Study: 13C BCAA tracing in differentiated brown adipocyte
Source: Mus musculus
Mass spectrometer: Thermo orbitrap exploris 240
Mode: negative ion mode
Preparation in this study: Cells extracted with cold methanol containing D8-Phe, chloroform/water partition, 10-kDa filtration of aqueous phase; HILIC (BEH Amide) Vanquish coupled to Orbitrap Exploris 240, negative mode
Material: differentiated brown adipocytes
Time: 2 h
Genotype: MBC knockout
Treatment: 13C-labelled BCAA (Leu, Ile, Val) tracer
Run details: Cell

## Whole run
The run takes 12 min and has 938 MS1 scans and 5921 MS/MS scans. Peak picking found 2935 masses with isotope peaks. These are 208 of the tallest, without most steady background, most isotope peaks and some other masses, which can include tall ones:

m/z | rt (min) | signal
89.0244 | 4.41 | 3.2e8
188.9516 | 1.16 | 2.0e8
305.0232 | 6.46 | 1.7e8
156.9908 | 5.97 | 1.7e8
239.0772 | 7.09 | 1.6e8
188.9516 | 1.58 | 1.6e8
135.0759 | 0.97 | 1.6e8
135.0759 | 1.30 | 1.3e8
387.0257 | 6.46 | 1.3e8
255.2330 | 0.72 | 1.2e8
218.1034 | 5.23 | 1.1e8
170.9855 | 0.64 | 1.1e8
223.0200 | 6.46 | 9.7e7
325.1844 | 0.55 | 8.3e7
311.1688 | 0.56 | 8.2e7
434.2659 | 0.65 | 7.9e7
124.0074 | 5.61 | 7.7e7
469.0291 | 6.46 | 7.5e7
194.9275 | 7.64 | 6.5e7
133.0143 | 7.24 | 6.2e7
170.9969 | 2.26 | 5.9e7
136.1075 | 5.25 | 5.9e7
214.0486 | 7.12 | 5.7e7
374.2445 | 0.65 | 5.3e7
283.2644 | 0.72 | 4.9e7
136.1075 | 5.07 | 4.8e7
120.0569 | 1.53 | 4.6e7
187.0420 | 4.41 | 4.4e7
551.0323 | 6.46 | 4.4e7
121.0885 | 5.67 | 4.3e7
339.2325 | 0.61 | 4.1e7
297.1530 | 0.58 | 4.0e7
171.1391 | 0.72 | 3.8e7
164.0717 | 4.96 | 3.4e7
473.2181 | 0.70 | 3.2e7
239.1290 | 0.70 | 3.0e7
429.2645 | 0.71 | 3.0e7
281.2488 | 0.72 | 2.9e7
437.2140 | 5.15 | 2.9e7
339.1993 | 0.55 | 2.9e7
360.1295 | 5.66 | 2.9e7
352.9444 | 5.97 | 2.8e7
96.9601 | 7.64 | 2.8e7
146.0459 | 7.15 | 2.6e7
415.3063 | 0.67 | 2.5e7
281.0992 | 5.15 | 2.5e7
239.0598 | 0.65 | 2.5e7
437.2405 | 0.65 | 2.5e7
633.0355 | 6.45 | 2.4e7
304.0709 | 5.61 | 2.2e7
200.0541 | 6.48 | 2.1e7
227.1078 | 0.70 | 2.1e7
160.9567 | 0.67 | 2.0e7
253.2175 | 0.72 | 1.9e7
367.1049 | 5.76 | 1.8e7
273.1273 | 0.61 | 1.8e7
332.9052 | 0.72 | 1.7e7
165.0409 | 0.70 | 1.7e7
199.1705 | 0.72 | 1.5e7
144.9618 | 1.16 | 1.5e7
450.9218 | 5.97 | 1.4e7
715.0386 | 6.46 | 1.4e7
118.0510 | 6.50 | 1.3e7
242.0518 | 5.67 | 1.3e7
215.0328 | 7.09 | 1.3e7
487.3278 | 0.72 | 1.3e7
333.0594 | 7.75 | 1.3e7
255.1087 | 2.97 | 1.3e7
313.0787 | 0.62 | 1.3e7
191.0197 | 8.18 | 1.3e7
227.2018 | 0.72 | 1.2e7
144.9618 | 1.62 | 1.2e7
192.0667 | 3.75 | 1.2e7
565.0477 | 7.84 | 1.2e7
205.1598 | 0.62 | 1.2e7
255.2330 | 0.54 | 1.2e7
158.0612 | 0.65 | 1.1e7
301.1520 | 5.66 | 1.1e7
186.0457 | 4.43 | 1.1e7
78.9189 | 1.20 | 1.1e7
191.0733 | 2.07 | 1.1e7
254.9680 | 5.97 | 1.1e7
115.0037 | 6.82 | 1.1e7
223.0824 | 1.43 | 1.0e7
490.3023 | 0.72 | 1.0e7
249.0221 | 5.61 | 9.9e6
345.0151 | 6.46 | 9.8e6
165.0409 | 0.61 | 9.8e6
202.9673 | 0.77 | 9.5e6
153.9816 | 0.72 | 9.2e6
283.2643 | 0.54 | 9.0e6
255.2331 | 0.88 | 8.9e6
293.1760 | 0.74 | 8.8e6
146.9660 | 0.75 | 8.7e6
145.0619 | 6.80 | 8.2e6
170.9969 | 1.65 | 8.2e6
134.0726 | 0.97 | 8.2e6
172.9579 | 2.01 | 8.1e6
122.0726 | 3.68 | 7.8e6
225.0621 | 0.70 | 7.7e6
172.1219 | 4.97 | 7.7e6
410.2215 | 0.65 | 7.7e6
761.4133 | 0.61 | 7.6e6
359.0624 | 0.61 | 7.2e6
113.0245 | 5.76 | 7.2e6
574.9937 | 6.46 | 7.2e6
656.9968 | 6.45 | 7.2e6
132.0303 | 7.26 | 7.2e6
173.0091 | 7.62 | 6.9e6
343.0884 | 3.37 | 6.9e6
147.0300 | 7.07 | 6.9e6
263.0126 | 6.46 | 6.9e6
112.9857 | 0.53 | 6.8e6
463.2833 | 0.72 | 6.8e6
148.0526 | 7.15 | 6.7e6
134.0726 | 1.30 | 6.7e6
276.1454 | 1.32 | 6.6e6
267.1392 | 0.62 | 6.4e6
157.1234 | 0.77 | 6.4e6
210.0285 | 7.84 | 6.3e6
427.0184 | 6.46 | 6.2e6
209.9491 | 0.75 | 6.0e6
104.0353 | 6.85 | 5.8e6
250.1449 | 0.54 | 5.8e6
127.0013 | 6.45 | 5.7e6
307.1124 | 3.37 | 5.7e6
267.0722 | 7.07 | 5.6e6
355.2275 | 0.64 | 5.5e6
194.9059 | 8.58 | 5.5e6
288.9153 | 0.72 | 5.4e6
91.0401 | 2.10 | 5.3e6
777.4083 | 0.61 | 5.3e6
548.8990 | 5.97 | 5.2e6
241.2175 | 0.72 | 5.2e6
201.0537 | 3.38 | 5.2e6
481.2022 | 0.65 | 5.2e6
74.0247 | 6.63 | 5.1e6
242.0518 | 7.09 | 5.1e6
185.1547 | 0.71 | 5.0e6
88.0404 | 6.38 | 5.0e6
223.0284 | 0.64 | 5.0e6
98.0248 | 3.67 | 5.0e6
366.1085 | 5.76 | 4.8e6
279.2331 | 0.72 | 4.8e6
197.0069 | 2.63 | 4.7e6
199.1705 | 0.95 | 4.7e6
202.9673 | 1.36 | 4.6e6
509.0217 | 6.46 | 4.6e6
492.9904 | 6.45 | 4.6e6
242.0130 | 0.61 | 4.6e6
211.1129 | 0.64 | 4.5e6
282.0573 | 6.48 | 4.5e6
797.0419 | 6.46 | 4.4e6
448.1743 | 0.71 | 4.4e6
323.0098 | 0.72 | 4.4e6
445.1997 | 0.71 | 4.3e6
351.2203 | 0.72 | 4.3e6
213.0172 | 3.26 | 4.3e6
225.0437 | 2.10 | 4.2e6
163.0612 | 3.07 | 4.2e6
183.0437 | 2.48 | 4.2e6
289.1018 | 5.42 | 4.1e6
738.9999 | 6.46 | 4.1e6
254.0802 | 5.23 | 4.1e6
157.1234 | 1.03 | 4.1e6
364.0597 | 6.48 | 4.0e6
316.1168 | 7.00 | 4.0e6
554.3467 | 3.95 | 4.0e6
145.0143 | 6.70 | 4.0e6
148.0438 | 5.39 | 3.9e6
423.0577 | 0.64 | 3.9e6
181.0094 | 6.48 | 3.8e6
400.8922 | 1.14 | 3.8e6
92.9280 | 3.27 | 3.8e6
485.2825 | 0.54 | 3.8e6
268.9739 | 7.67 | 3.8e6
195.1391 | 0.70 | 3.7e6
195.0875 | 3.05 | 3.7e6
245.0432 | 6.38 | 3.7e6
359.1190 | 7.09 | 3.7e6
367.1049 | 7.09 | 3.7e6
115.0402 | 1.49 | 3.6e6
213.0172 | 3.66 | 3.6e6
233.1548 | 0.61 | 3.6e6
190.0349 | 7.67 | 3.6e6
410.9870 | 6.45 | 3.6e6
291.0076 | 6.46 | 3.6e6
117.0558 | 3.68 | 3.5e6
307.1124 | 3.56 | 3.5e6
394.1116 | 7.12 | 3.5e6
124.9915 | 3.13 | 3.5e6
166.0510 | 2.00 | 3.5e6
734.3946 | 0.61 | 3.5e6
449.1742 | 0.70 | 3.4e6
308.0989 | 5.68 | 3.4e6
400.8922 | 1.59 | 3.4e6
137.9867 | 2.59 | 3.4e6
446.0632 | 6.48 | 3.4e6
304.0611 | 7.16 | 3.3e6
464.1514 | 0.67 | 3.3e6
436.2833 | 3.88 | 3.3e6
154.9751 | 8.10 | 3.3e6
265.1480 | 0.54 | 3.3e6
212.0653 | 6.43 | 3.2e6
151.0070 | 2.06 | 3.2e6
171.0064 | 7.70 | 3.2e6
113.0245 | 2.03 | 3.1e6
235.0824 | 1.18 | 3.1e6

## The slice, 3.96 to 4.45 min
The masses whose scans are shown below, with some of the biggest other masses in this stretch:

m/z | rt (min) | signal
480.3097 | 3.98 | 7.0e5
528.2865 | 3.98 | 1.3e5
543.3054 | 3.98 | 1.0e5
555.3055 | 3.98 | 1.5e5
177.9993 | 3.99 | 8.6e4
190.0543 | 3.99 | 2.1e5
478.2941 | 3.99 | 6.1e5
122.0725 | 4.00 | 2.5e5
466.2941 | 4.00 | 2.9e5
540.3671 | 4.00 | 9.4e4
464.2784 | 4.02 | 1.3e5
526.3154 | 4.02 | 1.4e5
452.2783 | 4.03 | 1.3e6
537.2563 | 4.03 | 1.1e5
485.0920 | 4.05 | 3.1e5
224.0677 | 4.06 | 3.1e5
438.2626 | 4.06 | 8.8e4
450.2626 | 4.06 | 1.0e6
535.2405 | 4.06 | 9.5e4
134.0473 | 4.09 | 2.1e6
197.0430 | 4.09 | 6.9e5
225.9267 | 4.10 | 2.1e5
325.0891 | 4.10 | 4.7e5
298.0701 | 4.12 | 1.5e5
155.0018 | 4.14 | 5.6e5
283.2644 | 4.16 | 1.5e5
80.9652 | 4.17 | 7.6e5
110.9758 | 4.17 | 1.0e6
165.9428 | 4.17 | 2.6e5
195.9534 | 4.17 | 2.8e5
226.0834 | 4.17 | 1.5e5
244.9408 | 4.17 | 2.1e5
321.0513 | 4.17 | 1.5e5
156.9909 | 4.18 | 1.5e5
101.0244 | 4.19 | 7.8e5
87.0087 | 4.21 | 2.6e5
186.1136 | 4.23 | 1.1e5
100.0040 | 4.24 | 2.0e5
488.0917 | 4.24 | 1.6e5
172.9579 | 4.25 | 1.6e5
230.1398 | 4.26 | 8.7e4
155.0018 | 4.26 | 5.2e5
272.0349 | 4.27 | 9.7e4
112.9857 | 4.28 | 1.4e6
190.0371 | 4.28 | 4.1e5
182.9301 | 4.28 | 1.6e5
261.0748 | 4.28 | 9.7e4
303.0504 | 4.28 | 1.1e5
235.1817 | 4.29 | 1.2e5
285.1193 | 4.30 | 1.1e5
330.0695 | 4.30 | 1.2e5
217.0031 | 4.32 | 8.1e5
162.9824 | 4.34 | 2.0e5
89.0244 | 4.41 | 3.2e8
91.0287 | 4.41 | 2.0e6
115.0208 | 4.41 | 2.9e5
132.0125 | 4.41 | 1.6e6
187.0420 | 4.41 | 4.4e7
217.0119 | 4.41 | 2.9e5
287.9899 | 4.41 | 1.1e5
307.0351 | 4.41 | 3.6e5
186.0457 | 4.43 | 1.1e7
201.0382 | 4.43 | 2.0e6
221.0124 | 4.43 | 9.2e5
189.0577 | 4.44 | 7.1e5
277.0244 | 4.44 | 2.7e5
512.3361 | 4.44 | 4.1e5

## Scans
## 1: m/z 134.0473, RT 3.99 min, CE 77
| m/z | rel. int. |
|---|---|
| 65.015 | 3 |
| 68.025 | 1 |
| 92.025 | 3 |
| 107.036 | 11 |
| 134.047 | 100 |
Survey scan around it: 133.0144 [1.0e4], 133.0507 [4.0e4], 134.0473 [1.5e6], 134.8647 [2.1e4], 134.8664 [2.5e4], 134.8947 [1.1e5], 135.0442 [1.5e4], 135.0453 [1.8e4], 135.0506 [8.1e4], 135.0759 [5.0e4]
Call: Adenine, Nc1nc[nH]c2ncnc1-2; C5H5N5, [M-H]-. No standard was run.
Peaks: m/z 134.047 C5H4N5- (precursor) | m/z 107.036 C4H3N4- loss of HCN | m/z 92.025 C4H2N3- loss of CH2N2 | m/z 65.015 C3HN2- loss of C2H3N3
Candidates for C5H5N5 [M-H]-, with the chance of each: Adenine, Nc1nc[nH]c2ncnc1-2 (0.95) | not listed (0.05)

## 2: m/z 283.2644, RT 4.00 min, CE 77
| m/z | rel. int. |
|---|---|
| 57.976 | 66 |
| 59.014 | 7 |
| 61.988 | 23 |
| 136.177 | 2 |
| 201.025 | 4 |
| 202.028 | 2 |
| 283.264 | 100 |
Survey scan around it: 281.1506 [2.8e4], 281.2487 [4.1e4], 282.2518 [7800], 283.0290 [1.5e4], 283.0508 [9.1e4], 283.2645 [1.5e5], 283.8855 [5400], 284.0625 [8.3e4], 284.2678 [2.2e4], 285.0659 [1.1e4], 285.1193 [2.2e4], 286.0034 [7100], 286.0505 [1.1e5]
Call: Ion formula C18H35O2-; adduct and structure open.

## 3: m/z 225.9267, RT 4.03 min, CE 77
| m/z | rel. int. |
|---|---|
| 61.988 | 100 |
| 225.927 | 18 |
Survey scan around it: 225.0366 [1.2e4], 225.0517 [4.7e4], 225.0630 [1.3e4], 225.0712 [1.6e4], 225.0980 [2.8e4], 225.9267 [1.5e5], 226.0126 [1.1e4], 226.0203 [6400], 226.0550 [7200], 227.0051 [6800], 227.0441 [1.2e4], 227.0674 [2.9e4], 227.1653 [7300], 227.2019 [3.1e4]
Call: Precursor ion composition C3H2BrFN3O3-; no structure assigned.

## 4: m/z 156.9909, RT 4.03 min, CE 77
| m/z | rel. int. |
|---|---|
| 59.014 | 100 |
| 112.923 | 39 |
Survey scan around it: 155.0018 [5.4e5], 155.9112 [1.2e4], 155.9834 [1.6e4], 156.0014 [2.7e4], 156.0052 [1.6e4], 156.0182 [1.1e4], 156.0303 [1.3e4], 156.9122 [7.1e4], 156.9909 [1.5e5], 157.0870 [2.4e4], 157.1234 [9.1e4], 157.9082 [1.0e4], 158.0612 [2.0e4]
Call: Mass differences fit H3PO4 to 59.014. Fragments with one fitting formula: 59.014 C2H3O2-. No confident formula. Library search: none. The spectrum may be mixed.

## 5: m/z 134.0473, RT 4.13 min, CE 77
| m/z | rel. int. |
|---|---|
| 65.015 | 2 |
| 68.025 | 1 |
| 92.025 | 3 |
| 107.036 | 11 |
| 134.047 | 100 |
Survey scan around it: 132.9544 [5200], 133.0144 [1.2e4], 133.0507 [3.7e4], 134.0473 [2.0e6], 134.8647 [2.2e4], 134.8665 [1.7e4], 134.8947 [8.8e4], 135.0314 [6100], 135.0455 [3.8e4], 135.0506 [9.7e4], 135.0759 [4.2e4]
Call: [M-H]- of C5H5N5; probably Adenine, Nc1nc[nH]c2ncnc1-2 or a near isomer.
Peaks: m/z 134.047 C5H4N5- (precursor) | m/z 107.036 C4H3N4- loss of HCN | m/z 92.025 C4H2N3- loss of CH2N2 | m/z 65.015 C3HN2- loss of C2H3N3
Candidates for C5H5N5 [M-H]-, with the chance of each: Adenine, Nc1nc[nH]c2ncnc1-2 (0.47) | not listed (0.53)

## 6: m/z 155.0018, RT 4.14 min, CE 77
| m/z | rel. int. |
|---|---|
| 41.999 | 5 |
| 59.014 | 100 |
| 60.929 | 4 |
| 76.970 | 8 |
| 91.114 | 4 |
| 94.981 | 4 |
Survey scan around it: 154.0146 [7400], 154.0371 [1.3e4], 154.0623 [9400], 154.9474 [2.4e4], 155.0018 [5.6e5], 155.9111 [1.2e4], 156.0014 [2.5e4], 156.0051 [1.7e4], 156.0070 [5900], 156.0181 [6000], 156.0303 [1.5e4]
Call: Tentative composition C3H7O5S-. This scan alone may not settle the call.
Peaks: m/z 94.981 CH3O3S- loss of C2H4O2 | m/z 76.970 CHO2S- loss of C2H6O3 | m/z 59.014 C2H3O2- loss of CH4O3S

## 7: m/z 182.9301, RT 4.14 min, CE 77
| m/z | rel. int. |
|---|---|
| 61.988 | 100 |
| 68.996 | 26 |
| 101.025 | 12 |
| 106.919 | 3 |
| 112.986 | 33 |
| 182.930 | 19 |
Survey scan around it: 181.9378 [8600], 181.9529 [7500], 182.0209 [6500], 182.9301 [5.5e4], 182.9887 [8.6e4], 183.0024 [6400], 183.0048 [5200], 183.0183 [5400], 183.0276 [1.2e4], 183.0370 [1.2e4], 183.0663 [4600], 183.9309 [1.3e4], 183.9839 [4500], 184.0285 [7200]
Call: Reads as inorganic or metal-containing ion. The spectrum may be mixed.

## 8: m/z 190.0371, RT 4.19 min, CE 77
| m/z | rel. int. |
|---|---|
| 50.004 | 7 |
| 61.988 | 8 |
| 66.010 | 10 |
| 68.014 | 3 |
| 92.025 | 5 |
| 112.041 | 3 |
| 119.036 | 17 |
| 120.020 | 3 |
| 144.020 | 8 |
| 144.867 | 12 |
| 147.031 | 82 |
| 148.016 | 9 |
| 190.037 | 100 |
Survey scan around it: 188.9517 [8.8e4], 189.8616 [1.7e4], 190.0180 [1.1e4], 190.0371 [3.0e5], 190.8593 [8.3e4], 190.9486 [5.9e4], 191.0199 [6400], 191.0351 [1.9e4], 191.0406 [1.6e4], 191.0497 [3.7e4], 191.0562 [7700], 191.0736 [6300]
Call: Ion formula C7H4N5O2-; adduct and structure open. Class: Pteridines and derivatives.
Peaks: m/z 190.037 C7H4N5O2- (precursor) | m/z 119.036 C5H3N4- loss of C2HNO2 | m/z 92.025 C4H2N3- loss of C3H2N2O2 | m/z 50.004 C3N-

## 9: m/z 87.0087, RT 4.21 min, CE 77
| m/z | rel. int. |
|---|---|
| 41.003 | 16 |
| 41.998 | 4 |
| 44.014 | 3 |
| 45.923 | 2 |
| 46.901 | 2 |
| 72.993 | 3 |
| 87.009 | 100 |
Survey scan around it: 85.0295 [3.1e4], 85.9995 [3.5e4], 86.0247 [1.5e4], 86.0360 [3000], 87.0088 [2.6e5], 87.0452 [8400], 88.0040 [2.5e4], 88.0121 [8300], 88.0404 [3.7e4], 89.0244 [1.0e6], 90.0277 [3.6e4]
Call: Ion formula C3H3O3-; adduct and structure open.
Peaks: m/z 87.009 C3H3O3- (precursor) | m/z 72.993 C2HO3- loss of CH2 | m/z 41.003 C2HO- loss of CH2O2

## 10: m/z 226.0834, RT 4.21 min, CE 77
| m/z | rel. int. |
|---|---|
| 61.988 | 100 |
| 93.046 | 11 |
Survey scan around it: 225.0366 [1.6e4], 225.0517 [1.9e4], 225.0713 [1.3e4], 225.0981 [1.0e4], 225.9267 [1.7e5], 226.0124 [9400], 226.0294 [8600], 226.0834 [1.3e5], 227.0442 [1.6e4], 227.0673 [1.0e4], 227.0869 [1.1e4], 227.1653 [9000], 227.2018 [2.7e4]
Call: Ion formula C9H12N3O4-; adduct and structure open.
Peaks: m/z 93.046 C5H5N2-

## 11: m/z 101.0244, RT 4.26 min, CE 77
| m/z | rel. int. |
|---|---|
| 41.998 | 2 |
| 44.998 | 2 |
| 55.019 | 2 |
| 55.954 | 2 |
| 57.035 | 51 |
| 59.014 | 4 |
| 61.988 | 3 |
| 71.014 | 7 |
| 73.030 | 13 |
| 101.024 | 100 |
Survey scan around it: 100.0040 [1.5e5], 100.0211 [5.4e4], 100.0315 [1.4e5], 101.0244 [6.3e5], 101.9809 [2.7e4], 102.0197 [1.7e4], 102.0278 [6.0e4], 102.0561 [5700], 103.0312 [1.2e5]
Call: Ion formula C4H5O3-; adduct and structure open.
Peaks: m/z 101.024 C4H5O3- (precursor) | m/z 73.030 C3H5O2- loss of CO | m/z 71.014 C3H3O2- loss of CH2O | m/z 59.014 C2H3O2- loss of C2H2O | m/z 57.035 C3H5O- loss of CO2 | m/z 55.019 C3H3O- loss of CH2O2 | m/z 44.998 CHO2- loss of C3H4O

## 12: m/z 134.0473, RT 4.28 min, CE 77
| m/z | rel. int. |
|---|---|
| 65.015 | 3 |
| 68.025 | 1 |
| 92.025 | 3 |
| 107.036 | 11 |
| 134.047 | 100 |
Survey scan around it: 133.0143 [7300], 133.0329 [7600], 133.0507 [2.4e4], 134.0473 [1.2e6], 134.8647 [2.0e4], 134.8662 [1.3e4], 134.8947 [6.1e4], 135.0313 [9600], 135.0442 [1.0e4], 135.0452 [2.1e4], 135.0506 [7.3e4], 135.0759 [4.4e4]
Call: Adenine, Nc1nc[nH]c2ncnc1-2; C5H5N5, [M-H]-. No standard was run.
Peaks: m/z 134.047 C5H4N5- (precursor) | m/z 107.036 C4H3N4- loss of HCN | m/z 92.025 C4H2N3- loss of CH2N2 | m/z 65.015 C3HN2- loss of C2H3N3
Candidates for C5H5N5 [M-H]-, with the chance of each: Adenine, Nc1nc[nH]c2ncnc1-2 (0.95) | not listed (0.05)

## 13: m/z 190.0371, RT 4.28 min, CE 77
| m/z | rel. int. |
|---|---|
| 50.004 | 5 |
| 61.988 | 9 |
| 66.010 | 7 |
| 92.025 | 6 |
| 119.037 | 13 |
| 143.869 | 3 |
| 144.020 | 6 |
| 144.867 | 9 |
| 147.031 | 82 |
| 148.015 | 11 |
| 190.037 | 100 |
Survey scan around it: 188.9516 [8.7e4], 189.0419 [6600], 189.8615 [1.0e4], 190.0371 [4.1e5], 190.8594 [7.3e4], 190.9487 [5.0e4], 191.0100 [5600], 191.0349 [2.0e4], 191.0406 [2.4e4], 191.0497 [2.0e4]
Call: Ion formula C7H4N5O2-; adduct and structure open. Class: Pteridines and derivatives.
Peaks: m/z 190.037 C7H4N5O2- (precursor) | m/z 119.037 C5H3N4- loss of C2HNO2 | m/z 92.025 C4H2N3- loss of C3H2N2O2 | m/z 50.004 C3N-

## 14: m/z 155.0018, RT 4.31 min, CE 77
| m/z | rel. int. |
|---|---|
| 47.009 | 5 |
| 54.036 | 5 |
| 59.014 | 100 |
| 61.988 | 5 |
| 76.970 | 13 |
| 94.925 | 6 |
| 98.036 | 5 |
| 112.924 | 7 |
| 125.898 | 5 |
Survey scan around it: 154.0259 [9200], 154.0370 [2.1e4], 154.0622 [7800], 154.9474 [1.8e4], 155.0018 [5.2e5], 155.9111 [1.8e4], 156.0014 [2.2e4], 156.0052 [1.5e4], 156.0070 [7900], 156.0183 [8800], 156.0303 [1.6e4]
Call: Tentative composition C3H7O5S-. This scan alone may not settle the call.
Peaks: m/z 76.970 CHO2S- loss of C2H6O3 | m/z 59.014 C2H3O2- loss of CH4O3S

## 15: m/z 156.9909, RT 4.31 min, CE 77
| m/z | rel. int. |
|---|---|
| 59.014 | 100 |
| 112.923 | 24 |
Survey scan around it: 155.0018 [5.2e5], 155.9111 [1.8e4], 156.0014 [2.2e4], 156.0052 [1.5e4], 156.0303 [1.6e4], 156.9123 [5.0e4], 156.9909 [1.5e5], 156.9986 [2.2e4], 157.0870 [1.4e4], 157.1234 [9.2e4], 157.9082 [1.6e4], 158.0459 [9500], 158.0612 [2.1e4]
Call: Mass differences fit H3PO4 to 59.014. Fragments with one fitting formula: 59.014 C2H3O2-. No confident formula. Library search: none. The spectrum may be mixed.

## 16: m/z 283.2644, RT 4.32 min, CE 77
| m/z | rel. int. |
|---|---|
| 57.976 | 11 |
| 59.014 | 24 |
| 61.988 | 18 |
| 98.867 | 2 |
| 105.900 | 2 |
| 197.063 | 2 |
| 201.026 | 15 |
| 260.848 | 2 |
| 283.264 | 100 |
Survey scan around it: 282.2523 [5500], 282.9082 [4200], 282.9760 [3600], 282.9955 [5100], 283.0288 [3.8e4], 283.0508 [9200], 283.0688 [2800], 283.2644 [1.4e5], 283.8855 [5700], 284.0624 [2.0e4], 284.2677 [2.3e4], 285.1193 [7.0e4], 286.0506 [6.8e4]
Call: Tentative composition C18H35O2-.

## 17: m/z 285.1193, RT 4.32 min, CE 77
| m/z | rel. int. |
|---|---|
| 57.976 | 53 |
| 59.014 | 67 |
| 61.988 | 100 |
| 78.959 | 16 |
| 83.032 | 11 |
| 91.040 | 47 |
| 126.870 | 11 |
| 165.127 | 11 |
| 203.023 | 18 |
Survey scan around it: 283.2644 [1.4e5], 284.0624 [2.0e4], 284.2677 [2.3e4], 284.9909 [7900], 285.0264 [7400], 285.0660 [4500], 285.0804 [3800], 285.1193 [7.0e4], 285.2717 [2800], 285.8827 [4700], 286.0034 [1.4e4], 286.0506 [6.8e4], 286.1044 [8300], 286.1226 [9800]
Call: Tentative composition C10H21O9-. Some main peaks are unassigned, so the spectrum may be mixed.

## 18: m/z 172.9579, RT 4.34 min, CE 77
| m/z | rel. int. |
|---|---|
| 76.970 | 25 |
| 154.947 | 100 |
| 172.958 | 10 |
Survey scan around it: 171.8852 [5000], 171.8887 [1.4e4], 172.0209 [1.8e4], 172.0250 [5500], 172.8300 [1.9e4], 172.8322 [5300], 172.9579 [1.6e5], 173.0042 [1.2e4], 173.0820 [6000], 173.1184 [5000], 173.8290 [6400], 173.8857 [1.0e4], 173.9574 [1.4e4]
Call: Reads as inorganic or metal-containing ion.

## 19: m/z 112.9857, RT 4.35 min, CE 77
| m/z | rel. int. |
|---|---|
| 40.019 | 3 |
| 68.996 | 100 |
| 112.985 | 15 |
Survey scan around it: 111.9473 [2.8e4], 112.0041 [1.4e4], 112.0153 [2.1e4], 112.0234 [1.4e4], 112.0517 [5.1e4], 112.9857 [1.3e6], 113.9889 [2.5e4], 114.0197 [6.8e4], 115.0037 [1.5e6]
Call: [M-H]- of C2HF3O2, probably Trifluoroacetic acid, O=C(O)C(F)(F)F. Class: Carboxylic acids and derivatives.
Peaks: m/z 112.985 C2F3O2- (precursor) | m/z 68.996 CF3- loss of CO2
Candidates for C2HF3O2 [M-H]-, with the chance of each: Trifluoroacetic acid, O=C(O)C(F)(F)F (0.82) | not listed (0.18)

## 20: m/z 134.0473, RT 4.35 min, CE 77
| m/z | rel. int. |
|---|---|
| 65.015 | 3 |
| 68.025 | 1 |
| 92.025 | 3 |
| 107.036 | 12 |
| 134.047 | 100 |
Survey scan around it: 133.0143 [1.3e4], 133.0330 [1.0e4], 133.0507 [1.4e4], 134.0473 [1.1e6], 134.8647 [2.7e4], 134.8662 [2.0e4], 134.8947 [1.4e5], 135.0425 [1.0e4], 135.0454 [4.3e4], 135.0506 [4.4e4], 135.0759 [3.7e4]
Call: Adenine, Nc1nc[nH]c2ncnc1-2; C5H5N5, [M-H]-. No standard was run.
Peaks: m/z 134.047 C5H4N5- (precursor) | m/z 107.036 C4H3N4- loss of HCN | m/z 92.025 C4H2N3- loss of CH2N2 | m/z 65.015 C3HN2- loss of C2H3N3
Candidates for C5H5N5 [M-H]-, with the chance of each: Adenine, Nc1nc[nH]c2ncnc1-2 (0.95) | not listed (0.05)

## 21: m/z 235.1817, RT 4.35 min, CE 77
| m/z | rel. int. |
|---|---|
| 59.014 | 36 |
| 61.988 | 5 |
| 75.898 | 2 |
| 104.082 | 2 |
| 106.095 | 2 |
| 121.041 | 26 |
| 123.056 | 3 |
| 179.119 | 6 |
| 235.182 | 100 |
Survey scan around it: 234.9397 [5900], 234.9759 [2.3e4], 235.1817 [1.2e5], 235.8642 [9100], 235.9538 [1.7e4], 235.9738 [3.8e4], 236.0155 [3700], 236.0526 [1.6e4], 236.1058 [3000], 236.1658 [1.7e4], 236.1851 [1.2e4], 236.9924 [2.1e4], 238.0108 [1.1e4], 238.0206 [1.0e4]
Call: Mass differences fit C4H8 to 179.119. Fragments with one fitting formula: 123.056 C6H7N2O-. No confident formula. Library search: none.

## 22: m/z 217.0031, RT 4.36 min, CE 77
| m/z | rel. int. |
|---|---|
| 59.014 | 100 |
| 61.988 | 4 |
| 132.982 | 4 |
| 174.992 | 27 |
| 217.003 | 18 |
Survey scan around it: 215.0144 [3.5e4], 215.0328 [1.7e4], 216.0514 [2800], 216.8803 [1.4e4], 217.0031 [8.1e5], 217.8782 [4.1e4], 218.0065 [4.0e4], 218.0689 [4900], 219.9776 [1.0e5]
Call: Mass differences fit C2H2O to 174.992. Fragments with one fitting formula: 59.014 C2H3O2-. Tentative formulas, best first: C4H11O6P2-, score 0.12. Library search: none.

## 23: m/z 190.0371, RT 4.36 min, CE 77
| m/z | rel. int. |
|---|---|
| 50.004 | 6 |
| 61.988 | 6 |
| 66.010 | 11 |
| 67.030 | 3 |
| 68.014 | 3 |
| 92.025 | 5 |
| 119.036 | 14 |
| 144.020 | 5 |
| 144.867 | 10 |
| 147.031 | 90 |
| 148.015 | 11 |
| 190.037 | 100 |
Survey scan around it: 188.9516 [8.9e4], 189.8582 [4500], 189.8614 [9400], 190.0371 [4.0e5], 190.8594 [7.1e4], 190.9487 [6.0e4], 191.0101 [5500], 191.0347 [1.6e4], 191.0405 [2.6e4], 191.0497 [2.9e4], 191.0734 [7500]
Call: C7H4N5O2-; most likely C7H5N5O2 as [M-H]-. No structure assigned. Class: Pteridines and derivatives.
Peaks: m/z 190.037 C7H4N5O2- (precursor) | m/z 119.036 C5H3N4- loss of C2HNO2 | m/z 92.025 C4H2N3- loss of C3H2N2O2 | m/z 50.004 C3N-
Candidates for C7H5N5O2 [M-H]-, with the chance of each: 2-amino-4-oxo-1H-pteridine-6-carbaldehyde, Nc1nc(=O)c2nc(C=O)cnc2[nH]1 (0.35) | 7-amino-8H-pyrazino[2,3-e][1,3]diazepine-5,9-dione, Nc1nc(=O)c2nccnc2c(=O)[nH]1 (0.09) | ADG, NC(=O)C1=C2C(=O)N=C(N)N=C2N=C1 (0.04) | 2-amino-7-methylpteridine-4,6-dione, CC1=NC2=NC(N)=NC(=O)C2=NC1=O (0.04) | not listed (0.48)

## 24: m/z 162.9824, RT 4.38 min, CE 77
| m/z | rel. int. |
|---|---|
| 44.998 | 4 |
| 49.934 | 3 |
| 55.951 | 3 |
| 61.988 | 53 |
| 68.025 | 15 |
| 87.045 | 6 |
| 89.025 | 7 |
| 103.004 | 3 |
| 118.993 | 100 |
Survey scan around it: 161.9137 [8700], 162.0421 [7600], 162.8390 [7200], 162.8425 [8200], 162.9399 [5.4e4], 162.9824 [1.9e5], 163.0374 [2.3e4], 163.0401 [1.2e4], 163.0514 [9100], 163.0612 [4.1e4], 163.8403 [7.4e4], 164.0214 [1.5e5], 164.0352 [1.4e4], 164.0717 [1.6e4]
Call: Tentative composition C3F5O2-.
Peaks: m/z 118.993 C2F5- loss of CO2

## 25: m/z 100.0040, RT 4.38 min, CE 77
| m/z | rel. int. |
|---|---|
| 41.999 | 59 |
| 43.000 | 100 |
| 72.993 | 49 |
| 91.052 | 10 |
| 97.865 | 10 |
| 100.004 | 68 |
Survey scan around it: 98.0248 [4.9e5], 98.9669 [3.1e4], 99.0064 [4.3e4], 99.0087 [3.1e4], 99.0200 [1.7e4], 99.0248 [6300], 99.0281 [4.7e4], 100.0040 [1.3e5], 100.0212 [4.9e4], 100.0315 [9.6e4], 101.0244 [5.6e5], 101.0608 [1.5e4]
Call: C3H2NO3-; most likely C3H3NO3 as [M-H]-. No structure assigned. The spectrum may be mixed.
Peaks: m/z 100.004 C3H2NO3- (precursor) | m/z 72.993 C2HO3- loss of HCN | m/z 41.999 CNO- loss of C2H2O2
Candidates for C3H3NO3 [M-H]-, with the chance of each: 4-hydroxy-2H-1,2-oxazol-5-one, O=c1o[nH]cc1O (0.12) | 2,4-Oxazolidinedione, O=C1COC(=O)N1 (0.11) | 2-cyano-2-hydroxyacetic acid, N#CC(O)C(=O)O (in silico) (0.05) | 1,3-oxazole-4,5-diol, Oc1ncoc1O (0.04) | 3-oxoaziridine-2-carboxylic acid, O=C(O)C1NC1=O (0.04) | not listed (0.64)

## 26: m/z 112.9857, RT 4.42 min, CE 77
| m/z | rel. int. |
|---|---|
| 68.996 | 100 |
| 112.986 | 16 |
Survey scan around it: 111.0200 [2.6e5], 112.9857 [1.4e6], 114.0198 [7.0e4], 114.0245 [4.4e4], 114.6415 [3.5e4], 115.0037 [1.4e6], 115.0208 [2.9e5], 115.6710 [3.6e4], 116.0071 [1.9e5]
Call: [M-H]- of C2HF3O2, probably Trifluoroacetic acid, O=C(O)C(F)(F)F. Class: Carboxylic acids and derivatives.
Peaks: m/z 112.986 C2F3O2- (precursor) | m/z 68.996 CF3- loss of CO2
Candidates for C2HF3O2 [M-H]-, with the chance of each: Trifluoroacetic acid, O=C(O)C(F)(F)F (0.82) | not listed (0.18)

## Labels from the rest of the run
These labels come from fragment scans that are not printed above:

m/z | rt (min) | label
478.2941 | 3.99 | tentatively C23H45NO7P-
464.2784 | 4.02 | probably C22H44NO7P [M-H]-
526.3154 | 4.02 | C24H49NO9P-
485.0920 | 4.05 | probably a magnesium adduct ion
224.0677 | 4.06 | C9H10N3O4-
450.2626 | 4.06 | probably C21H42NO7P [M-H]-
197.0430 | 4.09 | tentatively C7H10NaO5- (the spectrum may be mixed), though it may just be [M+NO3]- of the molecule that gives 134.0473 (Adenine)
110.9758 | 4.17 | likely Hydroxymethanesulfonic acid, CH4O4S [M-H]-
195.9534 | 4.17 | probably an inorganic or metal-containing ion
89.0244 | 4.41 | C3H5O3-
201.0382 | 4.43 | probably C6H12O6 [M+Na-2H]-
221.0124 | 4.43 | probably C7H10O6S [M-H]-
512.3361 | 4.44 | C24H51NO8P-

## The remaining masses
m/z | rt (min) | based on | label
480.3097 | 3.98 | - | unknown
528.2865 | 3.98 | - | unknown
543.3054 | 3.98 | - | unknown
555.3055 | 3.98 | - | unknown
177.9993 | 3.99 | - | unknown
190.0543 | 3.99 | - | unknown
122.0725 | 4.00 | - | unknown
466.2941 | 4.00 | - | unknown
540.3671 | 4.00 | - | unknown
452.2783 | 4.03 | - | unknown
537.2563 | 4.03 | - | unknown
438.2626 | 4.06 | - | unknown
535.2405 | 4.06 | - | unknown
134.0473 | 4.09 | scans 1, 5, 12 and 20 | Adenine, C5H5N5 [M-H]-
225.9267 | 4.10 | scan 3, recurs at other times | C3H2BrFN3O3- (perhaps background, or a peak's tail)
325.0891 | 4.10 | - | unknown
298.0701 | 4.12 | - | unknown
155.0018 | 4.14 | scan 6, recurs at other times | tentatively C3H7O5S- (perhaps background, or a peak's tail)
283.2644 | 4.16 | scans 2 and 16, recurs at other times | probably C18H35O2- (perhaps background, or a peak's tail)
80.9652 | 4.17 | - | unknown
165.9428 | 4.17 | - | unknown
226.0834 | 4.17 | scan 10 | C9H12N3O4-
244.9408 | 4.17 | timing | probably [2M+Na-2H]- of the molecule that gives 110.9758 (likely Hydroxymethanesulfonic acid)
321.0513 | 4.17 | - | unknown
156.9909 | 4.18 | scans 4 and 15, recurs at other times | unknown (perhaps background, or a peak's tail)
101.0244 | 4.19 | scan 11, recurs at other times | C4H5O3- (perhaps background, or a peak's tail)
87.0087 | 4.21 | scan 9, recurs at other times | C3H3O3- (perhaps background, or a peak's tail)
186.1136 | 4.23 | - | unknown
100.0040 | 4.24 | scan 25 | probably C3H3NO3 [M-H]- (the spectrum may be mixed)
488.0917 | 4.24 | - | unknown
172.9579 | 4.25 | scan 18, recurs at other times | probably an inorganic or metal-containing ion (perhaps background, or a peak's tail)
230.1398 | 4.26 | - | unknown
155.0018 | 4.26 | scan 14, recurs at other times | tentatively C3H7O5S- (perhaps background, or a peak's tail)
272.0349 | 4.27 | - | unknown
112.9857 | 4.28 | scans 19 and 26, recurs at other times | likely Trifluoroacetic acid, C2HF3O2 [M-H]-, usually a lab contaminant (perhaps background, or a peak's tail)
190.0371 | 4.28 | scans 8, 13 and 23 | probably C7H5N5O2 [M-H]-
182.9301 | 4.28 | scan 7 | probably an inorganic or metal-containing ion
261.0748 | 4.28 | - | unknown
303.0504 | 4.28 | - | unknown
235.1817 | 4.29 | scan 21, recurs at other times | unknown (perhaps background, or a peak's tail)
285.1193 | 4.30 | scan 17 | tentatively C10H21O9- (the spectrum may be mixed)
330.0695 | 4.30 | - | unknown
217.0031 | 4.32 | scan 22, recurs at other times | unknown (perhaps background, or a peak's tail)
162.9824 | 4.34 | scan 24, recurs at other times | tentatively C3F5O2- (perhaps background, or a peak's tail)
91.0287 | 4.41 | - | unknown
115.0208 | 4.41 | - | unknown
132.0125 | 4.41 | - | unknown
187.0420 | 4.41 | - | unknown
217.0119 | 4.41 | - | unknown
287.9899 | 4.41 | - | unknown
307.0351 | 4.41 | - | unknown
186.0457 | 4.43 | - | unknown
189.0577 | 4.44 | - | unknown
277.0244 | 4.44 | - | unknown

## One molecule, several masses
- At 4.17 min, 2 masses probably come from one molecule, likely Hydroxymethanesulfonic acid (CH4O4S): 110.9758 [M-H]- and 244.9408 [2M+Na-2H]-.